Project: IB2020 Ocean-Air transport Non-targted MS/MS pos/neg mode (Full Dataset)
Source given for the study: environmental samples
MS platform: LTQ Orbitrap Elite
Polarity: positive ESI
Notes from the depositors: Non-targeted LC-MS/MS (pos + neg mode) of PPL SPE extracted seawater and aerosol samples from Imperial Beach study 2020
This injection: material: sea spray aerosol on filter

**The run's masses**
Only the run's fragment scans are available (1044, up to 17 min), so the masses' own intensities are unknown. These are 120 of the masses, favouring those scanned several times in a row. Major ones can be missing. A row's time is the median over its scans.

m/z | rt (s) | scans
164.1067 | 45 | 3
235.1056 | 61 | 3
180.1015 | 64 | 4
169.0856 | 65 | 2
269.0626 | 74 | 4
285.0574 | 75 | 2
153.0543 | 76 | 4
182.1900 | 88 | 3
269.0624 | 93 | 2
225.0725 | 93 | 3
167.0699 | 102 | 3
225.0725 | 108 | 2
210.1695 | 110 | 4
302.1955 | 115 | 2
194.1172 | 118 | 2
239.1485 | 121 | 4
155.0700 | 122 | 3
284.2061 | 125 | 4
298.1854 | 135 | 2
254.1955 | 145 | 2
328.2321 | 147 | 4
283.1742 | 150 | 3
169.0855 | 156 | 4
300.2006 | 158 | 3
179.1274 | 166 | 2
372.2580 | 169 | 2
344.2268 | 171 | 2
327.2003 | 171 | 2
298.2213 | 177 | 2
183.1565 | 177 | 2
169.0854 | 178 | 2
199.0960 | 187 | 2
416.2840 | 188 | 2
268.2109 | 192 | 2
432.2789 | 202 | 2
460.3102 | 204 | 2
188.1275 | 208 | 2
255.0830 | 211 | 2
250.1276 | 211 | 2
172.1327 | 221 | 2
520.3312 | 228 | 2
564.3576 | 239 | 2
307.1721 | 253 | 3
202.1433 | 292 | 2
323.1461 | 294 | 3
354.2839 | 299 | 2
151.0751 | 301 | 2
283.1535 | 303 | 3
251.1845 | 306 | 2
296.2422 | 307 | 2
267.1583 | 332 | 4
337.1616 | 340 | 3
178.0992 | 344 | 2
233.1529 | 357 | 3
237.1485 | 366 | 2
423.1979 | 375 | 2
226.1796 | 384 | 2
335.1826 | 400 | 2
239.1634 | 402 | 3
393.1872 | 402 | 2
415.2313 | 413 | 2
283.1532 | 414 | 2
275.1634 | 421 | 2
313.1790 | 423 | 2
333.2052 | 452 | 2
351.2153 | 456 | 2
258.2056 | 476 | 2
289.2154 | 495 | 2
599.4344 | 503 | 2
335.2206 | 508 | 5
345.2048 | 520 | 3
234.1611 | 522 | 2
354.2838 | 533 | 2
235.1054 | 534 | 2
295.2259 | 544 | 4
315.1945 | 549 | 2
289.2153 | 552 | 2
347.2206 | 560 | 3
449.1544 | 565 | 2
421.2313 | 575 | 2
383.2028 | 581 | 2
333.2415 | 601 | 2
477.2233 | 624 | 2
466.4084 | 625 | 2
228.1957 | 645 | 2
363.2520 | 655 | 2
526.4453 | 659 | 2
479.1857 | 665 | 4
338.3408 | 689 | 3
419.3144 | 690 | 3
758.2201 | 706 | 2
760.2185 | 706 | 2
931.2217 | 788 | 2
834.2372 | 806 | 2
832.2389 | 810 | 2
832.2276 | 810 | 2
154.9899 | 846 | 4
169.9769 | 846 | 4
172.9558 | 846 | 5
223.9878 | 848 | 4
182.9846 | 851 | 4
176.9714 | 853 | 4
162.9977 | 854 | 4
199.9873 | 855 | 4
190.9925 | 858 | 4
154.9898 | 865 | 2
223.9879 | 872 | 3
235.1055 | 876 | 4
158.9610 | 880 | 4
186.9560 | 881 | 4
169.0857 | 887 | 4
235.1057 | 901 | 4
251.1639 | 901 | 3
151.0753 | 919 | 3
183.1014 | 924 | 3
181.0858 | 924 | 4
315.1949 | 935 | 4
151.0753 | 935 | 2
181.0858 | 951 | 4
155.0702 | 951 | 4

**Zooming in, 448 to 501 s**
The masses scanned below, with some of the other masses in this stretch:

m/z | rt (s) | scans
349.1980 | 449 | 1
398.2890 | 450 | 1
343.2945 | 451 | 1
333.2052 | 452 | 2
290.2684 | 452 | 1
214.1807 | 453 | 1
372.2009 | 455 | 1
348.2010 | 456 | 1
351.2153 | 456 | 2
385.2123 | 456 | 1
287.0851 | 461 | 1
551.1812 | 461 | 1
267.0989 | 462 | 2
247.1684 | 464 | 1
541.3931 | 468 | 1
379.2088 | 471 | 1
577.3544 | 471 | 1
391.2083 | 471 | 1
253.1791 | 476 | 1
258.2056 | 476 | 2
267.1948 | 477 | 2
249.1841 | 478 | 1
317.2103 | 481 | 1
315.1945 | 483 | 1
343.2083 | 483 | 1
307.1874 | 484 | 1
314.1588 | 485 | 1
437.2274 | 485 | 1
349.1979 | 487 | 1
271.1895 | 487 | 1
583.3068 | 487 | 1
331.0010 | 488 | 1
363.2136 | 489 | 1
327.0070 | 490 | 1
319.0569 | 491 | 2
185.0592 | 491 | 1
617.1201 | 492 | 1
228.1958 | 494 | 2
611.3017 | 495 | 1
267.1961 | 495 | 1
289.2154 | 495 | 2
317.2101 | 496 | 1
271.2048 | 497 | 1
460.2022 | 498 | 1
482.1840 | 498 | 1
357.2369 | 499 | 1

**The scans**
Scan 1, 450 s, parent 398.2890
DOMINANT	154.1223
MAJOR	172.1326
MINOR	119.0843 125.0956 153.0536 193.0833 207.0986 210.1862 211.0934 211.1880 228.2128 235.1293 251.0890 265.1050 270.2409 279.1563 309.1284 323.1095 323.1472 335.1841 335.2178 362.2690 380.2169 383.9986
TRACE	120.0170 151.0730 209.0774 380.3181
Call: Best ion formula, uncertain: C22H40NO5+. Estimated probability 0.76.
Peaks: 270.2409: C16H32NO2+ | 172.1326: C9H18NO2+ | 154.1223: C9H16NO+ | 153.0536: C8H9O3+ | 125.0956: C8H13O+ | 119.0843: C9H11+

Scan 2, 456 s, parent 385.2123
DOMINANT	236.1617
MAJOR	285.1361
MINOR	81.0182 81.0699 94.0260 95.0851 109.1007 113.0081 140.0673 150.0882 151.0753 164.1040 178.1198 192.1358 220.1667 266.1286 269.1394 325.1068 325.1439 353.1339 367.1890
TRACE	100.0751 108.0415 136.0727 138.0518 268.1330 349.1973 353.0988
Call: Small ions: 109.1007 C8H13+, 95.0851 C7H11+, 81.0699 C6H9+. Formula: undetermined. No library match.

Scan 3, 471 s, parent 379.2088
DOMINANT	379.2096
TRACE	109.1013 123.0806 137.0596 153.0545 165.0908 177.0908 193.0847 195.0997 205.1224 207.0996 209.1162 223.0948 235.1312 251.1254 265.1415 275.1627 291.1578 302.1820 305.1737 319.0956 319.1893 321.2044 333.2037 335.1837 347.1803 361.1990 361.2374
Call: Best ion formula, uncertain: C19H32NaO6+. This scan alone may not settle the call. Estimated probability 0.70.
Peaks: 379.2096: C19H32NaO6+ (precursor) | 321.2044: C19H29O4+ | 319.1893: C19H27O4+ | 305.1737: C18H25O4+ | 291.1578: C17H23O4+ | 275.1627: C17H23O3+ | 251.1254: C12H20NaO4+ | 235.1312: C14H19O3+ | 223.0948: C12H15O4+ | 209.1162: C12H17O3+ | 205.1224: C13H17O2+ | 193.0847: C11H13O3+ | 177.0908: C11H13O2+ | 165.0908: C10H13O2+ | 153.0545: C8H9O3+ | 137.0596: C8H9O2+ | 123.0806: C8H11O+ | 109.1013: C8H13+

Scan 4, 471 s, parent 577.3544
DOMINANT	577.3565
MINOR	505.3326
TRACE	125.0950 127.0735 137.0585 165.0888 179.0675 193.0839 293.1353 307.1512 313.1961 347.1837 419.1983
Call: C27H54NaO11+; most likely C27H54O11 as [M+Na]+. No structure assigned. Estimated probability 0.90. Likely class: Organooxygen compounds. This ion alone may not settle the call.
Peaks: 577.3565: C27H54NaO11+ (precursor) | 505.3326: C24H50NaO9+ | 165.0888: C8H14NaO2+ | 137.0585: C8H9O2+ | 127.0735: C5H12NaO2+ | 125.0950: C8H13O+

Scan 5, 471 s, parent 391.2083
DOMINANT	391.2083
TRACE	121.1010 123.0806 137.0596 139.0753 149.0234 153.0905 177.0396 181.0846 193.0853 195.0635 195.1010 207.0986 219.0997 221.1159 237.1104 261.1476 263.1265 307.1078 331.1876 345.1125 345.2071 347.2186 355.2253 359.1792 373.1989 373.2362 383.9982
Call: Best ion formula, uncertain: C20H32NaO6+. Estimated probability 0.82.
Peaks: 391.2083: C20H32NaO6+ (precursor) | 347.2186: C19H32NaO4+ | 331.1876: C18H28NaO4+ | 263.1265: C15H19O4+ | 261.1476: C16H21O3+ | 237.1104: C13H17O4+ | 221.1159: C13H17O3+ | 207.0986: C10H16NaO3+ | 195.1010: C11H15O3+ | 193.0853: C11H13O3+ | 181.0846: C10H13O3+ | 177.0396: C6H9O6+ | 153.0905: C9H13O2+ | 149.0234: C8H5O3+ | 139.0753: C8H11O2+ | 137.0596: C8H9O2+ | 123.0806: C8H11O+ | 121.1010: C9H13+

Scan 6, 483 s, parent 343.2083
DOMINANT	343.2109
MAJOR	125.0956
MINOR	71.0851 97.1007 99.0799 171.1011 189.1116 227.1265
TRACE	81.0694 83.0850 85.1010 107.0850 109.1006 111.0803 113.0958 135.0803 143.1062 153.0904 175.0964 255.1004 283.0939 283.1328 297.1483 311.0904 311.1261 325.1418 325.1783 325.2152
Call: Small ions: 143.1062 C8H15O2+, 135.0803 C9H11O+, 125.0956 C8H13O+, 113.0958 C7H13O+, 111.0803 C7H11O+, 109.1006 C8H13+, 107.0850 C8H11+, 99.0799 C6H11O+, 97.1007 C7H13+, 85.1010 C6H13+, 83.0850 C6H11+, 81.0694 C6H9+, 71.0851 C5H11+. Ranked ion formulas (unconfirmed): C16H32NaO6+, score 0.11. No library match.

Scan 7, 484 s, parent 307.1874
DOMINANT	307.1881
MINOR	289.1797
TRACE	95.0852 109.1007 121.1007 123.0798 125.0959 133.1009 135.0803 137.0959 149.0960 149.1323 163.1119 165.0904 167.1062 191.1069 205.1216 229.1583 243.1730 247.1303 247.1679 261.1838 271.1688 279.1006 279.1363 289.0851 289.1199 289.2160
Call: C16H28NaO4+; most likely C16H28O4 as [M+Na]+. No structure assigned. This scan alone may not settle the call. Estimated probability 0.78.
Peaks: 307.1881: C16H28NaO4+ (precursor) | 247.1679: C16H23O2+ | 247.1303: C13H20NaO3+ | 229.1583: C16H21O+ | 205.1216: C13H17O2+ | 167.1062: C10H15O2+ | 165.0904: C10H13O2+ | 163.1119: C11H15O+ | 149.1323: C11H17+ | 149.0960: C10H13O+ | 137.0959: C9H13O+ | 135.0803: C9H11O+ | 133.1009: C10H13+ | 125.0959: C8H13O+ | 123.0798: C8H11O+ | 121.1007: C9H13+ | 109.1007: C8H13+ | 95.0852: C7H11+

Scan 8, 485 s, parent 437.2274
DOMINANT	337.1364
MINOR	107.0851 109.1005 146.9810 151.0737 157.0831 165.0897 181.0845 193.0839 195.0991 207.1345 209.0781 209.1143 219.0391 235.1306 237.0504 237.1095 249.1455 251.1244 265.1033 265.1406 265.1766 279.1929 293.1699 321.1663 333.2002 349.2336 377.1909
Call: Best ion formula, uncertain: C18H39NaO8P+. This scan alone may not settle the call.

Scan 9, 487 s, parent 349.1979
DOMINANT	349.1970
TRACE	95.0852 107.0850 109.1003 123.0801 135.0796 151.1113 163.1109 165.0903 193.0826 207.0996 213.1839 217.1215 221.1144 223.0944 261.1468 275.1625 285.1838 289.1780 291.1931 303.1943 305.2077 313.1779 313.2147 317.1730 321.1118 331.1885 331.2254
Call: Best ion formula, uncertain: C18H30NaO5+. Estimated probability 0.59.
Peaks: 349.1970: C18H30NaO5+ (precursor) | 305.2077: C17H30NaO3+ | 291.1931: C16H28NaO3+ | 289.1780: C18H25O3+ | 275.1625: C17H23O3+ | 261.1468: C16H21O3+ | 221.1144: C11H18NaO3+ | 213.1839: C13H25O2+ | 193.0826: C9H14NaO3+ | 165.0903: C10H13O2+ | 163.1109: C11H15O+ | 151.1113: C10H15O+ | 135.0796: C9H11O+ | 123.0801: C8H11O+ | 109.1003: C8H13+ | 107.0850: C8H11+ | 95.0852: C7H11+

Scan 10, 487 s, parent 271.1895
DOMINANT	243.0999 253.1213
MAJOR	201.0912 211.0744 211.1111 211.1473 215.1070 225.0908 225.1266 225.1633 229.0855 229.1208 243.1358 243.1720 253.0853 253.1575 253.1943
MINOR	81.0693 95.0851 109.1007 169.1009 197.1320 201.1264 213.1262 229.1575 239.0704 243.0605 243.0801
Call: Ion formula C15H27O4+; adduct and structure open. This ion alone may not settle the call.

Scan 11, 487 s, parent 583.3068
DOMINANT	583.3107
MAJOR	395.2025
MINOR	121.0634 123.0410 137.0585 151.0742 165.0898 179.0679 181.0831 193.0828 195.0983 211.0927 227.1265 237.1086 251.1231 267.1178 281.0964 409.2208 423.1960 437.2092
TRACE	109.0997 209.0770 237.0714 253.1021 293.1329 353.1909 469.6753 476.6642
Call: Formula: undetermined. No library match.

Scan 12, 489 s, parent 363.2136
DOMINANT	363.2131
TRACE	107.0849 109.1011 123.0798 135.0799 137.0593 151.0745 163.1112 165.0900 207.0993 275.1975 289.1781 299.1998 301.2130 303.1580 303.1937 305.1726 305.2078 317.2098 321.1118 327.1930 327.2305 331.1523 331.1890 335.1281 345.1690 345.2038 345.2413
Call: C19H32NaO5+; most likely C19H32O5 as [M+Na]+. No structure assigned. This scan alone may not settle the call. Estimated probability 0.74.
Peaks: 363.2131: C19H32NaO5+ (precursor) | 305.2078: C17H30NaO3+ | 303.1937: C19H27O3+ | 301.2130: C18H30NaO2+ | 289.1781: C18H25O3+ | 275.1975: C16H28NaO2+ | 207.0993: C10H16NaO3+ | 165.0900: C10H13O2+ | 163.1112: C11H15O+ | 151.0745: C9H11O2+ | 137.0593: C8H9O2+ | 135.0799: C9H11O+ | 123.0798: C8H11O+ | 109.1011: C8H13+ | 107.0849: C8H11+

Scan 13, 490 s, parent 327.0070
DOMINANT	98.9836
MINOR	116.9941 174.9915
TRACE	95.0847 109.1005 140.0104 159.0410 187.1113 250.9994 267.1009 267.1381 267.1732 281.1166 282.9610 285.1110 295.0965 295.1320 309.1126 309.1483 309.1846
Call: Best ion formula, uncertain: C9H19Cl3O4P+. Estimated probability 0.88. Likely class: Organic phosphoric acids and derivatives.

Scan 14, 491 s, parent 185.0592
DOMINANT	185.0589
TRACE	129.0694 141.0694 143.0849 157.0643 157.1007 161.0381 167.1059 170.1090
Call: Ion formula C12H9O2+; adduct and structure open. Estimated probability 1.00.
Peaks: 185.0589: C12H9O2+ (precursor) | 157.0643: C11H9O+ | 141.0694: C11H9+ | 129.0694: C10H9+

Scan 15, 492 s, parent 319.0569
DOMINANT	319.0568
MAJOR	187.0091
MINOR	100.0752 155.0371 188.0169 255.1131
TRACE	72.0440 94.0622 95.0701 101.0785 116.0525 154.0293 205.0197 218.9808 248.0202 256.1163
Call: C10H20N2NaO2S3+; most likely C10H20N2O2S3 as [M+Na]+. No structure assigned. Estimated probability 0.80.
Peaks: 319.0568: C10H20N2NaO2S3+ (precursor) | 255.1131: C10H20N2NaO2S+ | 188.0169: C5H11NNaOS2+ | 154.0293: C5H9NNaOS+ | 100.0752: C5H10NO+
Candidates for C10H20N2O2S3 [M+Na]+, with the chance of each: 0.20 CCN(CC)C(=O)SSSC(=O)N(CC)CC (in silico) | 0.80 not listed

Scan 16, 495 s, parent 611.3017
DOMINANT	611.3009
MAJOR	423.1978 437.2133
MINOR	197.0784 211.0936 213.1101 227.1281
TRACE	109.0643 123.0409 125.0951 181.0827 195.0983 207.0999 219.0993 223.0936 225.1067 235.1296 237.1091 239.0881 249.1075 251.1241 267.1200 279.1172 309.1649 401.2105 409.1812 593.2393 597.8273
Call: C29H48NaO12+; most likely C29H48O12 as [M+Na]+. No structure assigned. This scan alone may not settle the call. Estimated probability 0.77.
Peaks: 611.3009: C29H48NaO12+ (precursor) | 437.2133: C21H34NaO8+ | 423.1978: C20H32NaO8+ | 409.1812: C19H30NaO8+ | 267.1200: C12H20NaO5+ | 251.1241: C12H20NaO4+ | 239.0881: C10H16NaO5+ | 237.1091: C11H18NaO4+ | 235.1296: C12H20NaO3+ | 223.0936: C10H16NaO4+ | 219.0993: C11H16NaO3+ | 211.0936: C9H16NaO4+ | 197.0784: C8H14NaO4+ | 195.0983: C9H16NaO3+ | 181.0827: C8H14NaO3+ | 125.0951: C8H13O+ | 123.0409: C5H8NaO2+ | 109.0643: C7H9O+

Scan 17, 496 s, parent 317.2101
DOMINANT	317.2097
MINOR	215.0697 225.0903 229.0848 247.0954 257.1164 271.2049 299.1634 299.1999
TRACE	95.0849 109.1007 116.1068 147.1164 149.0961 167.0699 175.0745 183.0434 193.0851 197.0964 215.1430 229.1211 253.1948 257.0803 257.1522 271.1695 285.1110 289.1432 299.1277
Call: Ion formula C20H29O3+; adduct and structure open.

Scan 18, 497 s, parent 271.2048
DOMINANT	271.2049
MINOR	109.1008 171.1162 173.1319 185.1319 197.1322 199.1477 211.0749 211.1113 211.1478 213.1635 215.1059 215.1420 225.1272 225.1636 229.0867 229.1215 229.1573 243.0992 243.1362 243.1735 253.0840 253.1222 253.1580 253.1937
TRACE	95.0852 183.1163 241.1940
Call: Ion formula C19H27O+; adduct and structure open. Estimated probability 0.99.
Peaks: 271.2049: C19H27O+ (precursor) | 253.1937: C19H25+ | 243.1735: C17H23O+ | 241.1940: C18H25+ | 229.1573: C16H21O+ | 225.1636: C17H21+ | 215.1420: C15H19O+ | 213.1635: C16H21+ | 211.1478: C16H19+ | 199.1477: C15H19+ | 197.1322: C15H17+ | 185.1319: C14H17+ | 183.1163: C14H15+ | 173.1319: C13H17+ | 171.1162: C13H15+ | 109.1008: C8H13+ | 95.0852: C7H11+

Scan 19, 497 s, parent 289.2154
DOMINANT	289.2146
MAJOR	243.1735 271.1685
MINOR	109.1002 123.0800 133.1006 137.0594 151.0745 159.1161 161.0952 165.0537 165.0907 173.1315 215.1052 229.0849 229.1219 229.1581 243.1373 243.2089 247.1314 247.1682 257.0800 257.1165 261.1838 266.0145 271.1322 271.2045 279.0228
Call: Best ion formula, uncertain: C19H29O2+. Estimated probability 0.81.
Peaks: 289.2146: C19H29O2+ (precursor) | 271.2045: C19H27O+ | 261.1838: C17H25O2+ | 247.1682: C16H23O2+ | 243.2089: C18H27+ | 243.1735: C17H23O+ | 229.1581: C16H21O+ | 173.1315: C13H17+ | 165.0907: C10H13O2+ | 161.0952: C11H13O+ | 159.1161: C12H15+ | 151.0745: C9H11O2+ | 137.0594: C8H9O2+ | 133.1006: C10H13+ | 123.0800: C8H11O+ | 109.1002: C8H13+

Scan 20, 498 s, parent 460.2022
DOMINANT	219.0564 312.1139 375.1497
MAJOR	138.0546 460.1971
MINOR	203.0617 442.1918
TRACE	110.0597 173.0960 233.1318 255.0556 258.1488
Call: C28H31NO3P+ fits the precursor's mass; [M+H]+ of C28H30NO3P. Structure not assigned.

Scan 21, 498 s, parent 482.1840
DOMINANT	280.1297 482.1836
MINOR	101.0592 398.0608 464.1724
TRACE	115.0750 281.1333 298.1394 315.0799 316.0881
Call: Appears at about the same time as scan 20, and the two masses fit one molecule, C28H30NO3P, as [M+H]+ there and [M+Na]+ here. Without that clue: Level 4: C22H21F2N9O2 | [M+H]+.
Peaks: 482.1836: C22H22F2N9O2+ (precursor) | 464.1724: C22H20F2N9O+ | 280.1297: C14H14N7+ | 101.0592: C5H9O2+

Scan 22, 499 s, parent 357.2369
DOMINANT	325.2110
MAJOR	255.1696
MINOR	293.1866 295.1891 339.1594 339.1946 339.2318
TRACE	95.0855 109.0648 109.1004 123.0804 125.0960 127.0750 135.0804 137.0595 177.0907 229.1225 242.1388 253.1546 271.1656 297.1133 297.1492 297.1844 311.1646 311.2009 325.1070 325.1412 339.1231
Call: Ion formula C18H33N2O5+; adduct and structure open. This scan alone may not settle the call. Estimated probability 0.95.
Peaks: 325.2110: C17H29N2O4+ | 295.1891: C17H27O4+ | 255.1696: C13H23N2O3+ | 253.1546: C13H21N2O3+

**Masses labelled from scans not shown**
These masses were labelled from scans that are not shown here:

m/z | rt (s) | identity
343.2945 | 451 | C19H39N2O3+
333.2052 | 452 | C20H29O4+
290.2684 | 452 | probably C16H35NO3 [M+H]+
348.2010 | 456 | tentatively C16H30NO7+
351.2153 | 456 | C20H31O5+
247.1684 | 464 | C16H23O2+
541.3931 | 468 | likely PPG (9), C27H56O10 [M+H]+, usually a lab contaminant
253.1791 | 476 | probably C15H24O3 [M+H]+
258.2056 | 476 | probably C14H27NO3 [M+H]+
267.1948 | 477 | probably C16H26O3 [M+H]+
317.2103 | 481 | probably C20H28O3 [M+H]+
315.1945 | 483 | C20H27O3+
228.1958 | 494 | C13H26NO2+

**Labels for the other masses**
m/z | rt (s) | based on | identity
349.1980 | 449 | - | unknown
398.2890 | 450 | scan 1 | tentatively C22H40NO5+
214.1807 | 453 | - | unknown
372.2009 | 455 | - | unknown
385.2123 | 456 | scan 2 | unknown
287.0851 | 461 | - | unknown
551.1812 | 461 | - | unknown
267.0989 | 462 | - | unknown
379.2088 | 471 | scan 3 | tentatively C19H32NaO6+
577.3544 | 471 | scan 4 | probably C27H54O11 [M+Na]+
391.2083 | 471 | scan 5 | tentatively C20H32NaO6+
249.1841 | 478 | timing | probably [M+H-H2O]+ of the molecule that gives 267.1948 (C16H26O3)
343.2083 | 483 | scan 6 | unknown
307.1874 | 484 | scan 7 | probably C16H28O4 [M+Na]+
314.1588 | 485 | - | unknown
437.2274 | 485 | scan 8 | tentatively C18H39NaO8P+
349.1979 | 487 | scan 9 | tentatively C18H30NaO5+
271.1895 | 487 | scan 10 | probably C15H27O4+
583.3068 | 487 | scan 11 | unknown
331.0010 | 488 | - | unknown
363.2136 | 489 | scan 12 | probably C19H32O5 [M+Na]+
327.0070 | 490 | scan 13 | tentatively C9H19Cl3O4P+
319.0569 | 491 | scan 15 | probably C10H20N2O2S3 [M+Na]+
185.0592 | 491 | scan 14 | C12H9O2+
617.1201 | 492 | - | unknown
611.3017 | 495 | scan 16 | probably C29H48O12 [M+Na]+
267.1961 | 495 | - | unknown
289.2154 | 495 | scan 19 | tentatively C19H29O2+
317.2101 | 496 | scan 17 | probably C20H29O3+
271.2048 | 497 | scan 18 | C19H27O+
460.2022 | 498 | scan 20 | probably C28H30NO3P [M+H]+
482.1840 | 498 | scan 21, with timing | probably C22H21F2N9O2 [M+H]+, though it may just be [M+Na]+ of the molecule that gives 460.2022 (C28H30NO3P)
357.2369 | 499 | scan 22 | probably C18H33N2O5+

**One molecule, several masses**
- At 477 s, 2 masses probably come from one molecule, C16H26O3: 267.1948 [M+H]+ and 249.1841 [M+H-H2O]+.